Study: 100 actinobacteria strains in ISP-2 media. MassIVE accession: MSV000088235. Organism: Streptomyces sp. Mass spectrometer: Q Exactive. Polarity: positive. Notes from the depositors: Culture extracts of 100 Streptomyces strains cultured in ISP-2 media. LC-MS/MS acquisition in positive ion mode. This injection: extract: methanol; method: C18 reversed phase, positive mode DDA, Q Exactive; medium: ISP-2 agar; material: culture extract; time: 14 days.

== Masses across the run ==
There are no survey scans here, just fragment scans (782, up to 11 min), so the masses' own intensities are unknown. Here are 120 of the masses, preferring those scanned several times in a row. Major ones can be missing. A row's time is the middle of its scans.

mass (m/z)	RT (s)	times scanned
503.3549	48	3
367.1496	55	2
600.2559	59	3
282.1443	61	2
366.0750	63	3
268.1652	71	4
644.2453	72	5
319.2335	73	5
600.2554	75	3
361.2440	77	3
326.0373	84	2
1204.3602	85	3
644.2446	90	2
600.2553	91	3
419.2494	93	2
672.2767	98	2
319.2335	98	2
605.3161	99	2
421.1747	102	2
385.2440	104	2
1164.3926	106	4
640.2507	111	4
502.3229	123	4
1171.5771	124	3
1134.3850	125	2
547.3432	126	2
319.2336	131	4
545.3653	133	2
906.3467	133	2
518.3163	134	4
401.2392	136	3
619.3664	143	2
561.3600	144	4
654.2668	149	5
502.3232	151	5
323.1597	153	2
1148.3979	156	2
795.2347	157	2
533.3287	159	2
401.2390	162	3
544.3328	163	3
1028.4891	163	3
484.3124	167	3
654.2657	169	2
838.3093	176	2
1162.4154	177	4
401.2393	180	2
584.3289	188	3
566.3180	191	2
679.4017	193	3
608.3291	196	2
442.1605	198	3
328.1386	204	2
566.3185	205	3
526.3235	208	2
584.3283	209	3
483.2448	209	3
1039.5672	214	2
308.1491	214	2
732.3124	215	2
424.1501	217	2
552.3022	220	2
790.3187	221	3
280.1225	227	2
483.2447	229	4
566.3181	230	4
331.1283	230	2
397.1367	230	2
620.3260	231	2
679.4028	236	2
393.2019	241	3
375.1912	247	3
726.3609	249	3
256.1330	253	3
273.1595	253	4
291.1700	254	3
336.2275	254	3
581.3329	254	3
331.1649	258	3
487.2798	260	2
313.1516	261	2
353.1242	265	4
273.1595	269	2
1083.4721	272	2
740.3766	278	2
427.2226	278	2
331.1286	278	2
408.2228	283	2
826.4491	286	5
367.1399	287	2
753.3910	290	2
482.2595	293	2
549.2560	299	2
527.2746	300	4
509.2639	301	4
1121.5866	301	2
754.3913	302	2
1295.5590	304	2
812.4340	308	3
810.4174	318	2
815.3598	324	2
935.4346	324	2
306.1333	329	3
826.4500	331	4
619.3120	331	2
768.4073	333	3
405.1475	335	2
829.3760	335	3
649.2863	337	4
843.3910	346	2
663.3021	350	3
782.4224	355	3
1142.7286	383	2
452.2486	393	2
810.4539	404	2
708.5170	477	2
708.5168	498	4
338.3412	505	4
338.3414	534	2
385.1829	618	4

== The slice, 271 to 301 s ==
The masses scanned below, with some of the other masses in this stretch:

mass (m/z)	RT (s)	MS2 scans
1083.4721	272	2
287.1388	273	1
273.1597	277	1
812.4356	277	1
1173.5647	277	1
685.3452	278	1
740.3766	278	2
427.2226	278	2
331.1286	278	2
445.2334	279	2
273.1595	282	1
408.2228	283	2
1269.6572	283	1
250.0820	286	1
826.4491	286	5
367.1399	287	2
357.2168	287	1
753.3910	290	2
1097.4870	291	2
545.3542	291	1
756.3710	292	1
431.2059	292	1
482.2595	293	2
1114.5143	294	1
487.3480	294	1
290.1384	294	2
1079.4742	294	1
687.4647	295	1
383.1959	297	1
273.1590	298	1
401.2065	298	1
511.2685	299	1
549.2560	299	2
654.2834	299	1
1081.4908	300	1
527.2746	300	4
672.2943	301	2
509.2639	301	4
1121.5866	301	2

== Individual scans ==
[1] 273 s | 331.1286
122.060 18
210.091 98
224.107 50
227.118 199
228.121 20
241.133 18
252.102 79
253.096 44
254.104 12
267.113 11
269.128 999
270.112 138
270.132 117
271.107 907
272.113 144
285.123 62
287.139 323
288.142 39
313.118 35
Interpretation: C17H19N2O5+; most likely C17H18N2O5 as [M+H]+. No structure assigned. (p = 0.94).
Peak assignments:
- m/z 210.091 C14H12NO+
- m/z 224.107 C15H14NO+
- m/z 227.118 C14H15N2O+
- m/z 252.102 C16H14NO2+ (loss of CH5NO3)
- m/z 253.096 C15H13N2O2+ (loss of C2H6O3)
- m/z 269.128 C16H17N2O2+ (loss of CH2O3)
- m/z 270.112 C16H16NO3+ (loss of CH3NO2)
- m/z 271.107 C15H15N2O3+ (loss of C2H4O2)
- m/z 285.123 C16H17N2O3+ (loss of CH2O2)
- m/z 287.139 C16H19N2O3+ (loss of CO2)

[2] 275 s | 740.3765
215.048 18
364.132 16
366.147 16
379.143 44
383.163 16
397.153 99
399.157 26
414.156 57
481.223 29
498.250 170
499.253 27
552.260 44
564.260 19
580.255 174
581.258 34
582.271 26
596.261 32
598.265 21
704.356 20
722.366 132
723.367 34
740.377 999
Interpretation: Ion C37H51FN7O8+; neutral C37H50FN7O8, RDBE 16; structure open.
Peak assignments:
- m/z 215.048 C9H4FN6+
- m/z 564.260 C30H35FN5O5+
- m/z 580.255 C30H35FN5O6+
- m/z 582.271 C30H37FN5O6+
- m/z 596.261 C29H35FN7O6+
- m/z 598.265 C30H37FN5O7+
- m/z 704.356 C37H47FN7O6+ (loss of 2 H2O)
- m/z 722.366 C37H49FN7O7+ (loss of H2O)
- m/z 740.377 precursor

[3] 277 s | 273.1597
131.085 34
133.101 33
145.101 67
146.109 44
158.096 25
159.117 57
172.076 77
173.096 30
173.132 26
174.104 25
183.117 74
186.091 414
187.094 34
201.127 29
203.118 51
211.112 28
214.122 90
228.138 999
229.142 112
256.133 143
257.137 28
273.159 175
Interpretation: The ion is C16H21N2O2+. (p = 1.00). Likely class: Fatty Acyls.
Peak assignments:
- m/z 145.101 C11H13+
- m/z 159.117 C12H15+
- m/z 172.076 C11H10NO+
- m/z 183.117 C14H15+ (loss of C2H6N2O2)
- m/z 186.091 C12H12NO+ (loss of C4H9NO)
- m/z 203.118 C12H15N2O+ (loss of C4H6O)
- m/z 214.122 C14H16NO+ (loss of C2H5NO)
- m/z 228.138 C15H18NO+ (loss of CH3NO)
- m/z 256.133 C16H18NO2+ (loss of NH3)
- m/z 273.159 precursor

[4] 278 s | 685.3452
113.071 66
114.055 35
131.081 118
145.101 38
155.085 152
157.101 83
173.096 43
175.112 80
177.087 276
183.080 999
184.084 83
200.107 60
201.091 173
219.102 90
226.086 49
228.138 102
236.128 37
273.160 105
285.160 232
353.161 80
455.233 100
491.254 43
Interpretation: Fragments with one fitting formula: 157.101 C12H13+, 155.085 C12H11+, 131.081 C5H11N2O2+, 113.071 C5H9N2O+. Ranked ion formulas (unconfirmed): C38H50N2NaO8+ 0.09.

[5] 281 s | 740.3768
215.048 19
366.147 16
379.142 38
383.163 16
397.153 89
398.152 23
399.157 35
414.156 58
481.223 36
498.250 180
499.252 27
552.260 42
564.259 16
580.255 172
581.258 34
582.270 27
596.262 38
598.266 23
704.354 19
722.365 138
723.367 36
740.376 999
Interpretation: Formula C37H50FN7O8 ([M+H]+), rings plus double bonds: 16. No structure assigned.
Peak assignments:
- m/z 215.048 C9H4FN6+
- m/z 399.157 C19H20FN6O3+
- m/z 580.255 C30H35FN5O6+
- m/z 582.270 C30H37FN5O6+
- m/z 596.262 C29H35FN7O6+
- m/z 598.266 C30H37FN5O7+
- m/z 704.354 C37H48N6O8+•
- m/z 722.365 C37H49FN7O7+ (loss of H2O)
- m/z 740.376 precursor

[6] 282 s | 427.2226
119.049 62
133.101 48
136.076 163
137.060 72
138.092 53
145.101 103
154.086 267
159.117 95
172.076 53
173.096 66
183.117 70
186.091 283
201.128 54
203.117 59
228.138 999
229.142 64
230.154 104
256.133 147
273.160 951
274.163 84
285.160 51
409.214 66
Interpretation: C24H31N2O5+; most likely C24H30N2O5 as [M+H]+. No structure assigned. (p = 0.85).
Peak assignments:
- m/z 119.049 C8H7O+
- m/z 133.101 C10H13+
- m/z 136.076 C8H10NO+
- m/z 137.060 C8H9O2+
- m/z 138.092 C8H12NO+
- m/z 145.101 C11H13+
- m/z 154.086 C8H12NO2+
- m/z 159.117 C12H15+
- m/z 172.076 C11H10NO+
- m/z 173.096 C12H13O+
- m/z 183.117 C14H15+
- m/z 186.091 C12H12NO+
- m/z 203.117 C12H15N2O+
- m/z 228.138 C15H18NO+
- m/z 230.154 C15H20NO+
- m/z 256.133 C16H18NO2+
- m/z 273.160 C16H21N2O2+
- m/z 285.160 C17H21N2O2+

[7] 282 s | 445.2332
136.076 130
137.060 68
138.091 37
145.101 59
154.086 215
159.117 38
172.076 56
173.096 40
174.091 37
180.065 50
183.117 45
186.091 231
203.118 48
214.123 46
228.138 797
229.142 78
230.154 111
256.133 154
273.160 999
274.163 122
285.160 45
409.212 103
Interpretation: Best ion formula, uncertain: C24H33N2O6+. Another ion of the same compound would help confirm this. (p = 0.77).
Peak assignments:
- m/z 136.076 C8H10NO+
- m/z 137.060 C8H9O2+
- m/z 145.101 C11H13+
- m/z 154.086 C8H12NO2+
- m/z 172.076 C11H10NO+
- m/z 180.065 C9H10NO3+
- m/z 183.117 C14H15+
- m/z 186.091 C12H12NO+
- m/z 203.118 C12H15N2O+
- m/z 214.123 C14H16NO+
- m/z 228.138 C15H18NO+
- m/z 230.154 C15H20NO+
- m/z 256.133 C16H18NO2+
- m/z 273.160 C16H21N2O2+
- m/z 285.160 C17H21N2O2+
- m/z 409.212 C24H29N2O4+ (loss of 2 H2O)

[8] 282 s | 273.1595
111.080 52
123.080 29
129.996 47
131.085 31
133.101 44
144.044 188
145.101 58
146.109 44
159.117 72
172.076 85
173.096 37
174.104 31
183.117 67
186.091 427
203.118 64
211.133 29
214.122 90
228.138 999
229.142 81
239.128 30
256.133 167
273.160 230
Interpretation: The ion is C16H21N2O2+. (p = 1.00). Likely class: Fatty Acyls.
Peak assignments:
- m/z 111.080 C7H11O+
- m/z 133.101 C10H13+
- m/z 144.044 C9H6NO+
- m/z 145.101 C11H13+
- m/z 159.117 C12H15+
- m/z 172.076 C11H10NO+
- m/z 183.117 C14H15+ (loss of C2H6N2O2)
- m/z 186.091 C12H12NO+ (loss of C4H9NO)
- m/z 203.118 C12H15N2O+ (loss of C4H6O)
- m/z 214.122 C14H16NO+ (loss of C2H5NO)
- m/z 228.138 C15H18NO+ (loss of CH3NO)
- m/z 256.133 C16H18NO2+ (loss of NH3)
- m/z 273.160 precursor

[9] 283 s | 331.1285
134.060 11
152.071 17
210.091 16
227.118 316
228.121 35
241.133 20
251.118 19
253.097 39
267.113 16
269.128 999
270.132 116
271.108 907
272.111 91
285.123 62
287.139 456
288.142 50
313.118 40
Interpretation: C17H19N2O5+; most likely C17H18N2O5 as [M+H]+. No structure assigned. (p = 0.92).
Peak assignments:
- m/z 227.118 C14H15N2O+
- m/z 269.128 C16H17N2O2+ (loss of CH2O3)
- m/z 271.108 C15H15N2O3+ (loss of C2H4O2)
- m/z 285.123 C16H17N2O3+ (loss of CH2O2)
- m/z 287.139 C16H19N2O3+ (loss of CO2)

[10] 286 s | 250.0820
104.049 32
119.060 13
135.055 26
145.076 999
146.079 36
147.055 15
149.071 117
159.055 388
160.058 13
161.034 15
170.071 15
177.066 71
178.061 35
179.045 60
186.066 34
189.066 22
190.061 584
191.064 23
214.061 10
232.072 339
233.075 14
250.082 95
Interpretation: The ion is C11H12N3O4+. (p = 0.99). Likely class: Carboxylic acids and derivatives.
Peak assignments:
- m/z 145.076 C9H9N2+
- m/z 149.071 C8H9N2O+
- m/z 159.055 C9H7N2O+ (loss of C2H5NO3)
- m/z 177.066 C9H9N2O2+ (loss of C2H3NO2)
- m/z 179.045 C8H7N2O3+ (loss of C3H5NO)
- m/z 190.061 C9H8N3O2+ (loss of C2H4O2)
- m/z 232.072 C11H10N3O3+ (loss of H2O)
- m/z 250.082 precursor

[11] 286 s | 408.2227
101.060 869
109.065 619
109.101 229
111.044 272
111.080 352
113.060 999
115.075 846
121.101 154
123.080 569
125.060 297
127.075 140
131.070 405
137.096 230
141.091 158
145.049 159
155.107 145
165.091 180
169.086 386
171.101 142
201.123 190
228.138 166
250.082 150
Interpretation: C18H34NO9+; most likely C18H30O9 as [M+NH4]+. No structure assigned. (p = 0.75).
Peak assignments:
- m/z 101.060 C5H9O2+
- m/z 109.065 C7H9O+
- m/z 109.101 C8H13+
- m/z 111.044 C6H7O2+
- m/z 111.080 C7H11O+
- m/z 113.060 C6H9O2+
- m/z 115.075 C6H11O2+
- m/z 121.101 C9H13+
- m/z 123.080 C8H11O+
- m/z 125.060 C7H9O2+
- m/z 127.075 C7H11O2+
- m/z 131.070 C6H11O3+
- m/z 137.096 C9H13O+
- m/z 141.091 C8H13O2+
- m/z 145.049 C6H9O4+
- m/z 155.107 C9H15O2+
- m/z 165.091 C10H13O2+
- m/z 169.086 C9H13O3+
- m/z 171.101 C9H15O3+
- m/z 228.138 C15H18NO+

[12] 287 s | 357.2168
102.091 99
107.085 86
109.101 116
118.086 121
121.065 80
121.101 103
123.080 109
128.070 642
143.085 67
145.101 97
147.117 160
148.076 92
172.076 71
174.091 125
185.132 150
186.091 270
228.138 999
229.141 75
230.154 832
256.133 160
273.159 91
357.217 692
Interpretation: Ranked ion formulas (unconfirmed): C21H29N2O3+ 0.83. If right, neutral C21H28N2O3, [M+H]+. If C21H29N2O3+: fragment formulas: 273.159 C16H21N2O2+, 256.133 C16H18NO2+, 230.154 C15H20NO+, 228.138 C15H18NO+, 186.091 C12H12NO+, 185.132 C14H17+, 174.091 C11H12NO+, 172.076 C11H10NO+, 148.076 C9H10NO+, 147.117 C11H15+, 145.101 C11H13+, 143.085 C11H11+, 128.070 C6H10NO2+, 123.080 C8H11O+, 121.101 C9H13+, 121.065 C8H9O+, 118.086 C5H12NO2+, 109.101 C8H13+, 107.085 C8H11+, 102.091 C5H12NO+.

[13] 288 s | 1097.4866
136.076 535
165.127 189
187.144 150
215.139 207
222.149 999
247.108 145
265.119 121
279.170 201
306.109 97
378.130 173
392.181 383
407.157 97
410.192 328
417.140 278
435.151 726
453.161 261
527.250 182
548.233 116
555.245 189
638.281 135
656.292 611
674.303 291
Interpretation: Fragments with one fitting formula: 165.127 C11H17O+, 136.076 C8H10NO+. Often a marker: 136.076 (tyrosine immonium); isomers are possible.

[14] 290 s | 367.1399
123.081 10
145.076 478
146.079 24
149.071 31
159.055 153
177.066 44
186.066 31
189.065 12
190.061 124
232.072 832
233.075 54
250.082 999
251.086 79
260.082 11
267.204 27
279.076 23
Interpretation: Ranked ion formulas (unconfirmed): C19H19N4O4+ 0.86. If right, neutral C19H18N4O4, [M+H]+. If C19H19N4O4+: assigned ions: 250.082 C11H12N3O4+, 232.072 C11H10N3O3+, 190.061 C9H8N3O2+, 177.066 C9H9N2O2+, 159.055 C9H7N2O+, 145.076 C9H9N2+.

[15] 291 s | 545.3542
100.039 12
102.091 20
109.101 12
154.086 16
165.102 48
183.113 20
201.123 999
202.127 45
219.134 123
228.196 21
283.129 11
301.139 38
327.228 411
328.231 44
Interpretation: Tentatively CC(C)CCCCC(=O)N(O)CCCCCNC(=O)CCC(=O)N(O)CCCCCNC(=O)CCC(=O)O or a related isomer (C26H48N4O8, [M+H]+). (p = 0.68). Likely class: Fatty Acyls.
Chance of each structure for C26H48N4O8 [M+H]+:
- CC(C)CCCCC(=O)N(O)CCCCCNC(=O)CCC(=O)N(O)CCCCCNC(=O)CCC(=O)O 11%
- something else 89%
Peak assignments:
- m/z 165.102 C9H13N2O+
- m/z 219.134 C9H19N2O4+
- m/z 327.228 C17H31N2O4+

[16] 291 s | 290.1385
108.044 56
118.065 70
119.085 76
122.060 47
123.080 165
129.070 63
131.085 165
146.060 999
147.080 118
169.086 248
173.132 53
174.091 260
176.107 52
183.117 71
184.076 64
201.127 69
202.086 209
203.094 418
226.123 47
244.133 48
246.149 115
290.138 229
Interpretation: C16H20NO4+; most likely C16H19NO4 as [M+H]+. No structure assigned. (p = 0.83).
Peak assignments:
- m/z 108.044 C6H6NO+
- m/z 118.065 C8H8N+
- m/z 119.085 C9H11+
- m/z 122.060 C7H8NO+
- m/z 123.080 C8H11O+
- m/z 129.070 C10H9+
- m/z 131.085 C10H11+
- m/z 146.060 C9H8NO+
- m/z 147.080 C10H11O+
- m/z 169.086 C9H13O3+
- m/z 173.132 C13H17+
- m/z 174.091 C11H12NO+
- m/z 176.107 C11H14NO+
- m/z 183.117 C14H15+
- m/z 184.076 C12H10NO+
- m/z 202.086 C12H12NO2+ (loss of C4H8O2)
- m/z 203.094 C12H13NO2+•
- m/z 226.123 C15H16NO+ (loss of CH2O2 + H2O)
- m/z 244.133 C15H18NO2+ (loss of CH2O2)
- m/z 246.149 C15H20NO2+ (loss of CO2)
- m/z 290.138 precursor

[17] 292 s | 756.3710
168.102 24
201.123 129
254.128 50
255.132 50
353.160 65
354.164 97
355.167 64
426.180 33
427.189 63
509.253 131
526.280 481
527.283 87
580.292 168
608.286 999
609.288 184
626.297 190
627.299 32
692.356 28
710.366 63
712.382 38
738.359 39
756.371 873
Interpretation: No annotation.

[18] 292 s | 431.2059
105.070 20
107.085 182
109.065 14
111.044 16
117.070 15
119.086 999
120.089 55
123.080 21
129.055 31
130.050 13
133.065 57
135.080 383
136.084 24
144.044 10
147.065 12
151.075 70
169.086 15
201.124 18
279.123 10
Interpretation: Best ion formula, uncertain: C24H31O7+. (p = 0.63).
Peak assignments:
- m/z 107.085 C8H11+
- m/z 119.086 C9H11+
- m/z 133.065 C9H9O+
- m/z 135.080 C9H11O+
- m/z 151.075 C9H11O2+

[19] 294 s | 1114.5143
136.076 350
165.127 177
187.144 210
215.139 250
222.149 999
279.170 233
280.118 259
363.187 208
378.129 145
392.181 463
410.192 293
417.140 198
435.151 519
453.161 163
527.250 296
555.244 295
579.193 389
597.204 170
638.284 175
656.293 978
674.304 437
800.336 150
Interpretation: Fragments with one fitting formula: 165.127 C11H17O+, 136.076 C8H10NO+. Often a marker: 136.076 (tyrosine immonium); isomers are possible.

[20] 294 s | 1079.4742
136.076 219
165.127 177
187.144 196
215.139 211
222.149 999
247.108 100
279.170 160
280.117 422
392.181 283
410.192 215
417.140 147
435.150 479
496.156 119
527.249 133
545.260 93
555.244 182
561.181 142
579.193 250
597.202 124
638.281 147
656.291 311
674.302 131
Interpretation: Fragments with one fitting formula: 165.127 C11H17O+, 136.076 C8H10NO+. Often a marker: 136.076 (tyrosine immonium); isomers are possible.

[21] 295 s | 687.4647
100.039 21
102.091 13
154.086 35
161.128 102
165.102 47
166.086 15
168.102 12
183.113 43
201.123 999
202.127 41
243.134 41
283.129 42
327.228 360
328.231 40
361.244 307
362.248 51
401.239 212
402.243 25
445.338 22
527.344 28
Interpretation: C33H63N6O9+; most likely C33H62N6O9 as [M+H]+. No structure assigned. (p = 0.99). Likely class: Fatty Acyls.
Peak assignments:
- m/z 161.128 C7H17N2O2+
- m/z 165.102 C9H13N2O+
- m/z 183.113 C9H15N2O2+
- m/z 243.134 C11H19N2O4+
- m/z 283.129 C13H19N2O5+
- m/z 327.228 C17H31N2O4+
- m/z 361.244 C16H33N4O5+
- m/z 401.239 C18H33N4O6+

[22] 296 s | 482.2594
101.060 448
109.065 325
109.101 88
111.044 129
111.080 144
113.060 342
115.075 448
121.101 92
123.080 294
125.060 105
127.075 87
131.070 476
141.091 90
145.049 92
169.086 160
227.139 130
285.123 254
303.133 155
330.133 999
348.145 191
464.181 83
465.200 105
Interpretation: Fragments with one fitting formula: 169.086 C9H13O3+, 145.049 C6H9O4+, 141.091 C8H13O2+, 131.070 C6H11O3+, 127.075 C7H11O2+, 125.060 C7H9O2+, 123.080 C8H11O+, 121.101 C9H13+, 115.075 C6H11O2+, 113.060 C6H9O2+, 111.080 C7H11O+, 111.044 C6H7O2+, 109.101 C8H13+, 109.065 C7H9O+, 101.060 C5H9O2+.

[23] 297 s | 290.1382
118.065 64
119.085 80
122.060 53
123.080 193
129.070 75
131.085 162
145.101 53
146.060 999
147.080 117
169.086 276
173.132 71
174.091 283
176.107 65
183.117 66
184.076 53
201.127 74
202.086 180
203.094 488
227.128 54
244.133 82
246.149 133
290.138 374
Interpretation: C16H20NO4+; most likely C16H19NO4 as [M+H]+. No structure assigned. (p = 0.83).
Peak assignments:
- m/z 118.065 C8H8N+
- m/z 119.085 C9H11+
- m/z 122.060 C7H8NO+
- m/z 123.080 C8H11O+
- m/z 129.070 C10H9+
- m/z 131.085 C10H11+
- m/z 145.101 C11H13+
- m/z 146.060 C9H8NO+
- m/z 147.080 C10H11O+
- m/z 169.086 C9H13O3+
- m/z 173.132 C13H17+
- m/z 174.091 C11H12NO+
- m/z 176.107 C11H14NO+
- m/z 183.117 C14H15+
- m/z 184.076 C12H10NO+
- m/z 202.086 C12H12NO2+ (loss of C4H8O2)
- m/z 203.094 C12H13NO2+•
- m/z 244.133 C15H18NO2+ (loss of CH2O2)
- m/z 246.149 C15H20NO2+ (loss of CO2)
- m/z 290.138 precursor

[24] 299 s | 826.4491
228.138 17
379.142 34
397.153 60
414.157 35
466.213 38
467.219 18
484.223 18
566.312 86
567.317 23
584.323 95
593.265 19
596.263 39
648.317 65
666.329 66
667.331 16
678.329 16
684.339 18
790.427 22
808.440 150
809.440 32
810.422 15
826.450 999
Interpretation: Precursor loses H2O to 808.440, 2 H2O to 790.427.

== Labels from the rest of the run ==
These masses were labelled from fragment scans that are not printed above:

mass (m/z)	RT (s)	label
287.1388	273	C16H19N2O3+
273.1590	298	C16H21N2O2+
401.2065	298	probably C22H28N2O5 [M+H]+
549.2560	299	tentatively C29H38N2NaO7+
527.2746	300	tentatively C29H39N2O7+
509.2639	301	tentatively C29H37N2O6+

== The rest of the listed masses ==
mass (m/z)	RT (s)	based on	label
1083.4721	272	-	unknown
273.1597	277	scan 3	C16H21N2O2+
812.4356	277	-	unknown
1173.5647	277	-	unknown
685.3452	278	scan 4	unknown
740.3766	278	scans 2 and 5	probably C37H50FN7O8 [M+H]+
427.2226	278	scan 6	probably C24H30N2O5 [M+H]+
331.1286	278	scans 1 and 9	probably C17H18N2O5 [M+H]+
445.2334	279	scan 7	tentatively C24H33N2O6+
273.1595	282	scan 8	C16H21N2O2+
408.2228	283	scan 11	probably C18H30O9 [M+NH4]+
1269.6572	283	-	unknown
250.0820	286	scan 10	C11H12N3O4+
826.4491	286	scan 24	unknown
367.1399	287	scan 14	unknown
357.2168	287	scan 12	unknown
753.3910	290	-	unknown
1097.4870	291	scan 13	unknown
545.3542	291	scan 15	tentatively CC(C)CCCCC(=O)N(O)CCCCCNC(=O)CCC(=O)N(O)CCCCCNC(=O)CCC(=O)O or an isomer, C26H48N4O8 [M+H]+
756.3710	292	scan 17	unknown
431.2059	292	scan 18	tentatively C24H31O7+
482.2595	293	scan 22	unknown
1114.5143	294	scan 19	unknown
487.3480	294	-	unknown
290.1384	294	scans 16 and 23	probably C16H19NO4 [M+H]+
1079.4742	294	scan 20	unknown
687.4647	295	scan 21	probably C33H62N6O9 [M+H]+
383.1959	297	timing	probably [M+H-H2O]+ of the molecule that gives 401.2065 (C22H28N2O5)
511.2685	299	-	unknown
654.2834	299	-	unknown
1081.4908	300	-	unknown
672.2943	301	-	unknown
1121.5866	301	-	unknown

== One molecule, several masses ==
- At 298 s, 2 masses probably come from one molecule, C22H28N2O5: 401.2065 [M+H]+ and 383.1959 [M+H-H2O]+.